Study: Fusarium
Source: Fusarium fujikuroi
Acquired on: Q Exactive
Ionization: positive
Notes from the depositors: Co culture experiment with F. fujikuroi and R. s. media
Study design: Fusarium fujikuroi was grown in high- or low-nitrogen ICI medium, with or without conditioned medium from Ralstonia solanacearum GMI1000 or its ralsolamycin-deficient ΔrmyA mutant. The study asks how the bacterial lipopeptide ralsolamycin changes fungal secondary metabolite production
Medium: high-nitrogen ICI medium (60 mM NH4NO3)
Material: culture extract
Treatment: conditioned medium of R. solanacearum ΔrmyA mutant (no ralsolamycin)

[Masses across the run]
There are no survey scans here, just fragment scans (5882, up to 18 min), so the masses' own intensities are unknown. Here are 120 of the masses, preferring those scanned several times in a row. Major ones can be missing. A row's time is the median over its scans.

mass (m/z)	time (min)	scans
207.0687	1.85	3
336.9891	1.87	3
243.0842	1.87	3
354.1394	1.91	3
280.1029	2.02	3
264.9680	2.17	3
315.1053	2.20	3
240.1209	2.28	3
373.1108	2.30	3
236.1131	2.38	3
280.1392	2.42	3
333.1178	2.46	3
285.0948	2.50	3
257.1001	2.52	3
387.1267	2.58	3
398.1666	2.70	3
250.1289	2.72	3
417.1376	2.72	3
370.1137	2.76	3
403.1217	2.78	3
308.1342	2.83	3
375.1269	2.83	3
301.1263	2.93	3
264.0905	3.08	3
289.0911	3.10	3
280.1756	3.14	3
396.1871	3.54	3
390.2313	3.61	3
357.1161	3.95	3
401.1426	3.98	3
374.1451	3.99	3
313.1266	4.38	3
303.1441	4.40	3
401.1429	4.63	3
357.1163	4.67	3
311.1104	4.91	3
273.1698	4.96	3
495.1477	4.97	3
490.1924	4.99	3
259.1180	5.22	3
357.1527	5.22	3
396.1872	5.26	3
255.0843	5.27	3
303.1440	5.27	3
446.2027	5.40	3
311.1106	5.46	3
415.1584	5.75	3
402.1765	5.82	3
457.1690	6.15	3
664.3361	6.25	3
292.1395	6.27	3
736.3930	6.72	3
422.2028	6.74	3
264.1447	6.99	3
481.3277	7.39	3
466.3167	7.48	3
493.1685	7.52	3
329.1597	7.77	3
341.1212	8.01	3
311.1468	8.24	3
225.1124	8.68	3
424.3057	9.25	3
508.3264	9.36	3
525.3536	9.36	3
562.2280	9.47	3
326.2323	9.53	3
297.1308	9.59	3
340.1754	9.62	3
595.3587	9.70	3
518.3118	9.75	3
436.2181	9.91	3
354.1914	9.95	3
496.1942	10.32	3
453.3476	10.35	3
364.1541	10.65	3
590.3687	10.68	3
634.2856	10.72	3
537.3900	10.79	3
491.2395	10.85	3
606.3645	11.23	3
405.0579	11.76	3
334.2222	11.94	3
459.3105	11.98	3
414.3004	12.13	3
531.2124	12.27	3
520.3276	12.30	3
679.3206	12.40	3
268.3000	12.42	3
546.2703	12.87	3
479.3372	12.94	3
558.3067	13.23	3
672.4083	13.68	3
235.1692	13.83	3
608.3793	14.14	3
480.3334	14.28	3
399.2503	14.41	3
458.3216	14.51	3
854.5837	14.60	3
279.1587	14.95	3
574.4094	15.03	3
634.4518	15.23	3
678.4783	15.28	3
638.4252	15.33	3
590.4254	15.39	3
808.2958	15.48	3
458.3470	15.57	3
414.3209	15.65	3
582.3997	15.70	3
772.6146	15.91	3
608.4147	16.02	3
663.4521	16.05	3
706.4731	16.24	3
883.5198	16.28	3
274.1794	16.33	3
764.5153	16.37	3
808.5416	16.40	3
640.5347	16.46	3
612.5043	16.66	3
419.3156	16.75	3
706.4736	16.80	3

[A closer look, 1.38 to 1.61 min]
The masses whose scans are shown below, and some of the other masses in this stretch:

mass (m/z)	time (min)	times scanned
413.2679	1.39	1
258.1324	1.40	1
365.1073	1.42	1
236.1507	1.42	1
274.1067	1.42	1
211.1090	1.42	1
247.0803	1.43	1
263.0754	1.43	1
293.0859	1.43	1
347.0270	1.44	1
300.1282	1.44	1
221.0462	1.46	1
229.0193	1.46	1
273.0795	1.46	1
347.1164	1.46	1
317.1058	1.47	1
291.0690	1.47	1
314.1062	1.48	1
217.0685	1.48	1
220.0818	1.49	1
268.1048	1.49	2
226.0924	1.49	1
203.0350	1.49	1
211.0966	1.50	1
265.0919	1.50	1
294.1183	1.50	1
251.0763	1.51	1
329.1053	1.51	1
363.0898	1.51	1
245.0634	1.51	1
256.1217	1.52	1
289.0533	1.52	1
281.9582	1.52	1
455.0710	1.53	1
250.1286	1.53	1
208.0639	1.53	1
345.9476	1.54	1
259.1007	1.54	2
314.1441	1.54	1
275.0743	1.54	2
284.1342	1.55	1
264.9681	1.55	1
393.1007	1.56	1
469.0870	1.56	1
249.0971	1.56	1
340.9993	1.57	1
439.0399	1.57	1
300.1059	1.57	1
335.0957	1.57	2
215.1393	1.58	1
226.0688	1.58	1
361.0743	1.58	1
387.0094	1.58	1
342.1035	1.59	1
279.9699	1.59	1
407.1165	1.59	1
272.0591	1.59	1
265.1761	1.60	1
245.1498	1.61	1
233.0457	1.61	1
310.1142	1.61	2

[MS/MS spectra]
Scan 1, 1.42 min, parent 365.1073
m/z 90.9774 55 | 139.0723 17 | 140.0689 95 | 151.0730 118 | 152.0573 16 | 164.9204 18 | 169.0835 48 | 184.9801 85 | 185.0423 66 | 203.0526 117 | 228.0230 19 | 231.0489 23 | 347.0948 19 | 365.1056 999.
Ranked ion formulas (unconfirmed): C13H18N4NaO7+ 0.09.

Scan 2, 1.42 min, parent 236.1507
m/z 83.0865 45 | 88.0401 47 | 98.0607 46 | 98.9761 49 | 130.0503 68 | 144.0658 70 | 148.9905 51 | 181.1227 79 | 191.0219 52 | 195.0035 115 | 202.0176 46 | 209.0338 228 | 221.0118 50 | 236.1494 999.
By mass alone: 88.0401 C3H6NO2+, 83.0865 C6H11+.

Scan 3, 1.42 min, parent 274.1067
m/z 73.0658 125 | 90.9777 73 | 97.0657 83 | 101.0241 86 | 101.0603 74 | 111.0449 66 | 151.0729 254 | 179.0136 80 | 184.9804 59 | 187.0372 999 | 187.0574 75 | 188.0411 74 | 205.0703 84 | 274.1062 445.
By mass alone: 111.0449 C6H7O2+, 101.0241 C4H5O3+, 97.0657 C6H9O+, 73.0658 C4H9O+.

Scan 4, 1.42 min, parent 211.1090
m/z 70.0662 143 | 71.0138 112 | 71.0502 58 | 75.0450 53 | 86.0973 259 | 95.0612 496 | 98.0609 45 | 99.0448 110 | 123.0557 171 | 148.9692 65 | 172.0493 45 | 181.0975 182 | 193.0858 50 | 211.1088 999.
Ion formula probably C10H15N2O3+. This spectrum alone may not be enough to confirm it.
Peak formulas, by exact mass:
- 211.1088 C10H15N2O3+ precursor
- 181.0975 C9H13N2O2+ (CH2O lost)
- 123.0557 C6H7N2O+ (C4H8O2 lost)
- 99.0448 C5H7O2+
- 98.0609 C5H8NO+
- 95.0612 C5H7N2+
- 86.0973 C5H12N+
- 75.0450 C3H7O2+
- 71.0502 C4H7O+
- 71.0138 C3H3O2+
- 70.0662 C4H8N+

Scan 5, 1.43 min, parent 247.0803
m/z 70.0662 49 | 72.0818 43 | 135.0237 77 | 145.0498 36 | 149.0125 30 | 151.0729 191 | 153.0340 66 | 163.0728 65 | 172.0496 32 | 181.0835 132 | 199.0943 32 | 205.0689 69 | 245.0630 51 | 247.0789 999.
Neutral losses: C2H5NO2 to 172.0496. By mass alone: 72.0818 C4H10N+, 70.0662 C4H8N+.

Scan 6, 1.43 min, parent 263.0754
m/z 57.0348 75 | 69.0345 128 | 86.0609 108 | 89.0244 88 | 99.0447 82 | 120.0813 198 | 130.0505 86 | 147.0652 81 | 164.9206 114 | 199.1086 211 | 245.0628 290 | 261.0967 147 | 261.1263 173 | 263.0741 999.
By mass alone: 130.0505 C5H8NO3+, 99.0447 C5H7O2+, 89.0244 C3H5O3+, 86.0609 C4H8NO+, 69.0345 C4H5O+, 57.0348 C3H5O+.

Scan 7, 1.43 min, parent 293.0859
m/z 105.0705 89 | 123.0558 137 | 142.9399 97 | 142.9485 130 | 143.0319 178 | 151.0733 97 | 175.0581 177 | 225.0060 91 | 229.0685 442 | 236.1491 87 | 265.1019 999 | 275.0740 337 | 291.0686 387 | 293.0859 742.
By mass alone: 105.0705 C8H9+.

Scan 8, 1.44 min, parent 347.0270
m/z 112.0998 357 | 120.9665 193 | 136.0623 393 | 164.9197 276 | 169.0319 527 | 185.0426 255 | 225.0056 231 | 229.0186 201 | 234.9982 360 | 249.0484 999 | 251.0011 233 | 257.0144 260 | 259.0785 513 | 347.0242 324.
Unknown.

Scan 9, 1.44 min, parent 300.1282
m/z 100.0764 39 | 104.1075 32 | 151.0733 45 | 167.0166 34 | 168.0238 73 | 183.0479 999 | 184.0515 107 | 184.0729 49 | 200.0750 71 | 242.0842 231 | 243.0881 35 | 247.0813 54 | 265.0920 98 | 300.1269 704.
Ranked ion formulas (unconfirmed): C14H22NO4S+ 0.15.

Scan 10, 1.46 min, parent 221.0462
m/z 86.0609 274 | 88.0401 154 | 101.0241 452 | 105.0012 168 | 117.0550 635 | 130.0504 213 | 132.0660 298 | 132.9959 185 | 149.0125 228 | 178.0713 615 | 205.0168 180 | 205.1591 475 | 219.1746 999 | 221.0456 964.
By mass alone: 101.0241 C4H5O3+, 88.0401 C3H6NO2+, 86.0609 C4H8NO+.

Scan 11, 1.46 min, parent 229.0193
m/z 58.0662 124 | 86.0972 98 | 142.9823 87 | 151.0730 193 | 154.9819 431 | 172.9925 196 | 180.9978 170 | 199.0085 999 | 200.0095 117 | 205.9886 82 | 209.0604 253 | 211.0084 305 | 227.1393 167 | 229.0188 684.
Neutral losses: CH2O to 199.0085.

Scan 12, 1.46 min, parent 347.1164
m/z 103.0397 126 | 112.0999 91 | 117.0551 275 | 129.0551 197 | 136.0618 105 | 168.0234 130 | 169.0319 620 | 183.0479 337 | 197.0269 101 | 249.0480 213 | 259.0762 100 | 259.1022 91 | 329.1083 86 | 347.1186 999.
Neutral losses: H2O to 329.1083. Ranked ion formulas (unconfirmed): C16H19N4O3S+ 0.54. Top candidate: [M+H]+ of C16H18N4O3S. Under C16H19N4O3S+: fragment formulas: 329.1083 C16H17N4O2S+, 259.1022 C13H15N4S+, 249.0480 C15H9N2S+, 197.0269 C9H9O3S+, 183.0479 C9H11O2S+, 169.0319 C8H9O2S+, 168.0234 C6H6N3OS+, 129.0551 C6H9O3+, 117.0551 C5H9O3+, 103.0397 C4H7O3+.

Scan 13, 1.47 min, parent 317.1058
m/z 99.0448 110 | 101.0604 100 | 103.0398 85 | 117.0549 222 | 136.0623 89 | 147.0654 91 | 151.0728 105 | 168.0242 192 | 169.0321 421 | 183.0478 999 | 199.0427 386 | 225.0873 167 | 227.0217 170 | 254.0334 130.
By mass alone: 117.0549 C5H9O3+, 103.0398 C4H7O3+, 101.0604 C5H9O2+, 99.0448 C5H7O2+.

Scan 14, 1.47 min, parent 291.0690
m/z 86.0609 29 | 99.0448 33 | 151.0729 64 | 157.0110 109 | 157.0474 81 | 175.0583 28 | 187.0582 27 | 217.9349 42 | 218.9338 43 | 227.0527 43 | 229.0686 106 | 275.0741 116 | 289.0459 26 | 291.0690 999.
Likely formula C9H16O9 ([M+Na]+, ion C9H16NaO9+).
Peak formulas, by exact mass:
- 291.0690 C9H16NaO9+ precursor
- 229.0686 C8H14NaO6+ (CH2O3 lost)
- 227.0527 C8H12NaO6+ (CH2O2 + H2O lost)
- 187.0582 C6H12NaO5+
- 175.0583 C5H12NaO5+
- 157.0474 C5H10NaO4+
- 157.0110 C4H6NaO5+
- 151.0729 C7H12NaO2+
- 99.0448 C5H7O2+
Ranked candidates for C9H16O9 [M+Na]+:
- 11% O=C(O)CC(O)C(=O)OCC(O)C(O)C(O)CO
- 89% other

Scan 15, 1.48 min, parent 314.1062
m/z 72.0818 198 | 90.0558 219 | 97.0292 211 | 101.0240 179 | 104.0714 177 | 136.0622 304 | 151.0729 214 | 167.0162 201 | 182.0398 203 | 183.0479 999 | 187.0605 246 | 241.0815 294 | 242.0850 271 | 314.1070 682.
Ion formula probably C10H20NO10+. This scan alone may not settle the call.

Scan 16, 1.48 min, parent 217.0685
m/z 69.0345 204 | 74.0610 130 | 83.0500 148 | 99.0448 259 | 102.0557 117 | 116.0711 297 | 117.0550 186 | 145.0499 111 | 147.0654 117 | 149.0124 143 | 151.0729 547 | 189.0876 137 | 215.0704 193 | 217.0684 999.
By mass alone: 117.0550 C5H9O3+.

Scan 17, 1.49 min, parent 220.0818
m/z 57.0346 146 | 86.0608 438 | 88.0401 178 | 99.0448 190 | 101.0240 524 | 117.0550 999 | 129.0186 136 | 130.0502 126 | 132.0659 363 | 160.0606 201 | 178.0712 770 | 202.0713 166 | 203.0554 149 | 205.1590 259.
Likely formula C8H13NO6 ([M+H]+, ion C8H14NO6+). Class: Carboxylic acids and derivatives.
Peak formulas, by exact mass:
- 203.0554 C8H11O6+ (NH3 lost)
- 202.0713 C8H12NO5+ (H2O lost)
- 178.0712 C6H12NO5+ (C2H2O lost)
- 160.0606 C6H10NO4+ (C2H4O2 lost)
- 132.0659 C5H10NO3+ (C3H4O3 lost)
- 130.0502 C5H8NO3+ (C3H6O3 lost)
- 129.0186 C5H5O4+ (C3H9NO2 lost)
- 117.0550 C5H9O3+
- 101.0240 C4H5O3+
- 99.0448 C5H7O2+
- 88.0401 C3H6NO2+
- 86.0608 C4H8NO+
- 57.0346 C3H5O+

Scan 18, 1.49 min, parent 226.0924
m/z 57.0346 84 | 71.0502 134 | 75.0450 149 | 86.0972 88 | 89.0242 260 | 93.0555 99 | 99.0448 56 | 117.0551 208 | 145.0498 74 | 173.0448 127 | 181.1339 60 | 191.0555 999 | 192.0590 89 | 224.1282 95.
Likely formula C7H12O7 ([M+NH4]+, ion C7H16NO7+).
Peak formulas, by exact mass:
- 191.0555 C7H11O6+ (H2O + NH3 lost)
- 173.0448 C7H9O5+ (2 H2O + NH3 lost)
- 145.0498 C6H9O4+
- 117.0551 C5H9O3+
- 99.0448 C5H7O2+
- 93.0555 C3H9O3+
- 89.0242 C3H5O3+
- 75.0450 C3H7O2+
- 71.0502 C4H7O+
- 57.0346 C3H5O+

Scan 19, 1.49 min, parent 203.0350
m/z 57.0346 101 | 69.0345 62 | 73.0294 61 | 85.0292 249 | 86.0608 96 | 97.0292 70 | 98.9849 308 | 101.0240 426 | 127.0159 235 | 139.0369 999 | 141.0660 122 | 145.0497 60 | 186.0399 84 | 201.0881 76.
By mass alone: 141.0660 C6H9N2O2+, 97.0292 C5H5O2+, 86.0608 C4H8NO+.

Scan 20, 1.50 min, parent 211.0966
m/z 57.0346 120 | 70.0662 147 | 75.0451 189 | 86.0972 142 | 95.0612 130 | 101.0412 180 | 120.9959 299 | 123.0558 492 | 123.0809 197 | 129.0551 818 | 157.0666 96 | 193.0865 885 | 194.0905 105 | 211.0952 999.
Neutral losses: H2O to 193.0865, 3 H2O to 157.0666. By mass alone: 95.0612 C5H7N2+, 75.0451 C3H7O2+, 70.0662 C4H8N+, 57.0346 C3H5O+.

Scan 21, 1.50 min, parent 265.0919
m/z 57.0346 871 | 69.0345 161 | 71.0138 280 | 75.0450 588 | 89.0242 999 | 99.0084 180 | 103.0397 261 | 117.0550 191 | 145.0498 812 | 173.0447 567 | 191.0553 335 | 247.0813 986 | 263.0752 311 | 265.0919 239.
Likely formula C10H16O8 ([M+H]+, ion C10H17O8+).
Peak formulas, by exact mass:
- 265.0919 C10H17O8+ precursor
- 247.0813 C10H15O7+ (H2O lost)
- 191.0553 C7H11O6+ (C3H6O2 lost)
- 173.0447 C7H9O5+ (C3H8O3 lost)
- 145.0498 C6H9O4+
- 117.0550 C5H9O3+
- 103.0397 C4H7O3+
- 99.0084 C4H3O3+
- 89.0242 C3H5O3+
- 75.0450 C3H7O2+
- 71.0138 C3H3O2+
- 69.0345 C4H5O+
- 57.0346 C3H5O+
Ranked candidates:
- 8% bis(2,3-dihydroxypropyl) (Z)-but-2-enedioate, O=C(C=CC(=O)OCC(O)CO)OCC(O)CO as [M+H]+
- 7% bis(2,3-dihydroxypropyl) 2-hydroxybutanedioate, O=C(CC(O)C(=O)OCC(O)CO)OCC(O)CO as [M+H-H2O]+
- 85% other

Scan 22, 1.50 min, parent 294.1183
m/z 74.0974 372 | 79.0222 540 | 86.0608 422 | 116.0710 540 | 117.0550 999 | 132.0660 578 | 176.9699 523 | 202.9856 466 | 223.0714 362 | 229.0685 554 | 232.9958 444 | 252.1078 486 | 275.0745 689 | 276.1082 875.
Likely formula C11H19NO8 ([M+H]+, ion C11H20NO8+). Class: Carboxylic acids and derivatives.
Peak formulas, by exact mass:
- 276.1082 C11H18NO7+ (H2O lost)
- 252.1078 C9H18NO7+ (C2H2O lost)
- 132.0660 C5H10NO3+
- 117.0550 C5H9O3+
- 116.0710 C5H10NO2+
- 86.0608 C4H8NO+
- 74.0974 C4H12N+

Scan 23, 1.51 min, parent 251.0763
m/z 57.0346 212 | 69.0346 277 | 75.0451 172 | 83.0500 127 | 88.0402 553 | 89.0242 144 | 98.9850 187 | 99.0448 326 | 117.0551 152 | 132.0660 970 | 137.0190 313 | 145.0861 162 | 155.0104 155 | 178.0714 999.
Ion formula probably C9H15O8+. This ion alone may not settle the call. Some main peaks are unassigned, so the spectrum may be mixed.

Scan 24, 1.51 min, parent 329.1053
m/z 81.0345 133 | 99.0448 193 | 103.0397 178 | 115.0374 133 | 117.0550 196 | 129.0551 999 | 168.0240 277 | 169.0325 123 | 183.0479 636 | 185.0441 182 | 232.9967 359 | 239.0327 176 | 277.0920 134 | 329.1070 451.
Neutral losses: C6H10O4 to 183.0479. By mass alone: 117.0550 C5H9O3+, 103.0397 C4H7O3+, 99.0448 C5H7O2+, 81.0345 C5H5O+.

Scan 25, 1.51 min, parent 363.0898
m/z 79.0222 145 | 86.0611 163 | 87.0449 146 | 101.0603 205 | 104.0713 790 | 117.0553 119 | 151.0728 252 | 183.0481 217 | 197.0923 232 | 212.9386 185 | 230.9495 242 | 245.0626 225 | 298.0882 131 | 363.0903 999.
Composition C12H20NaO11+; not identified further. This scan alone may not settle the call.

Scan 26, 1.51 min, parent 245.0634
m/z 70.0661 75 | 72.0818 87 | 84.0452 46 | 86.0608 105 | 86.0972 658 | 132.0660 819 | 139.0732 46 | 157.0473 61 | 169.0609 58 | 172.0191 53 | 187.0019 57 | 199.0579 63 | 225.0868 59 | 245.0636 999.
By mass alone: 169.0609 C7H9N2O3+, 86.0608 C4H8NO+, 84.0452 C4H6NO+.

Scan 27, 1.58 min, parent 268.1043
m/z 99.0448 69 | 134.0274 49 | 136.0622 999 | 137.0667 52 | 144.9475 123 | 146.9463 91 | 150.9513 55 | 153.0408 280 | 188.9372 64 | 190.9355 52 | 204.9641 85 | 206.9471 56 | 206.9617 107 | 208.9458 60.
Tentatively Adenosine, Nc1ncnc2c1ncn2C1OC(CO)C(O)C1O or a related isomer (C10H13N5O4, [M+H]+). Class: Purine nucleosides.
Peak formulas, by exact mass:
- 153.0408 C5H5N4O2+
- 136.0622 C5H6N5+
- 99.0448 C5H7O2+
Ranked candidates for C10H13N5O4 [M+H]+:
- 24% Adenosine, Nc1ncnc2c1ncn2C1OC(CO)C(O)C1O
- 4% 2-(hydroxymethyl)-5-(2-imino-1H-purin-9-yl)oxolane-3,4-diol, N=c1nc2c(c[nH]1)ncn2C1OC(CO)C(O)C1O
- 72% other

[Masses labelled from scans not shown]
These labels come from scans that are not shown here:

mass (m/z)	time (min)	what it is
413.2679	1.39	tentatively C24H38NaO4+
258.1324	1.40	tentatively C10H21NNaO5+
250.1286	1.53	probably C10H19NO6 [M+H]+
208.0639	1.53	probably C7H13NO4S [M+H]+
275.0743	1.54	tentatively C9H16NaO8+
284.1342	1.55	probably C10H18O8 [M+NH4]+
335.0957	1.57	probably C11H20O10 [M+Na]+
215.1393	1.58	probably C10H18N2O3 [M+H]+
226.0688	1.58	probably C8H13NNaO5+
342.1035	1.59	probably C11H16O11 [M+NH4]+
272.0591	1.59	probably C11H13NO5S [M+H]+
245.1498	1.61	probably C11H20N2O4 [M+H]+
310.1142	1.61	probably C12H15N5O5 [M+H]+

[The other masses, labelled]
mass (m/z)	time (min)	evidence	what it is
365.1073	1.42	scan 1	not assigned
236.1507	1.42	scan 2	not assigned
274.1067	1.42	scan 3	not assigned
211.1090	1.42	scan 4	tentatively C10H15N2O3+
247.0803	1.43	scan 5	not assigned
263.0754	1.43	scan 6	not assigned
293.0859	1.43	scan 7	not assigned
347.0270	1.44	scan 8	not assigned
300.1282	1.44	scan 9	not assigned
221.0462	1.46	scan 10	not assigned
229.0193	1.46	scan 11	not assigned
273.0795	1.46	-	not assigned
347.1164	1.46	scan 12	not assigned
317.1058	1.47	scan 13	not assigned
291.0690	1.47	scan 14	probably C9H16O9 [M+Na]+
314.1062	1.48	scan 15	tentatively C10H20NO10+
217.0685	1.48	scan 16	not assigned
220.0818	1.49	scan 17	probably C8H13NO6 [M+H]+
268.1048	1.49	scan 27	tentatively Adenosine or an isomer, C10H13N5O4 [M+H]+
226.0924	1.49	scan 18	probably C7H12O7 [M+NH4]+
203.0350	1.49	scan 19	not assigned
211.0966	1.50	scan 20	not assigned
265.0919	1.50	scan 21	probably C10H16O8 [M+H]+
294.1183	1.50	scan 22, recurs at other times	probably C11H19NO8 [M+H]+ (perhaps background, or a peak's tail)
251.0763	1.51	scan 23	tentatively C9H15O8+ (the spectrum may be mixed)
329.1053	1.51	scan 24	not assigned
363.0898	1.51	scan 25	probably C12H20NaO11+
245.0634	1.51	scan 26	not assigned
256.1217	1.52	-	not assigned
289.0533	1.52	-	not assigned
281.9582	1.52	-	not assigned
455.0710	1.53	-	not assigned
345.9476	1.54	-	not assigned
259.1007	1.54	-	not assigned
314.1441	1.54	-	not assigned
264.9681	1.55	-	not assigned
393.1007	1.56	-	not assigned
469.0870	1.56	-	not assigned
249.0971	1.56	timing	probably [M+H-H2O]+ of the molecule that gives 284.1342 (C10H18O8)
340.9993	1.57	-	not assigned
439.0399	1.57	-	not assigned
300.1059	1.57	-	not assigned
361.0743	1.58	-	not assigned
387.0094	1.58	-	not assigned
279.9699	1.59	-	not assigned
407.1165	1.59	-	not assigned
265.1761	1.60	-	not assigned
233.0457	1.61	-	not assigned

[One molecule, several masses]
- At 1.55 min, 2 masses probably come from one molecule, C10H18O8: 284.1342 [M+NH4]+ and 249.0971 [M+H-H2O]+.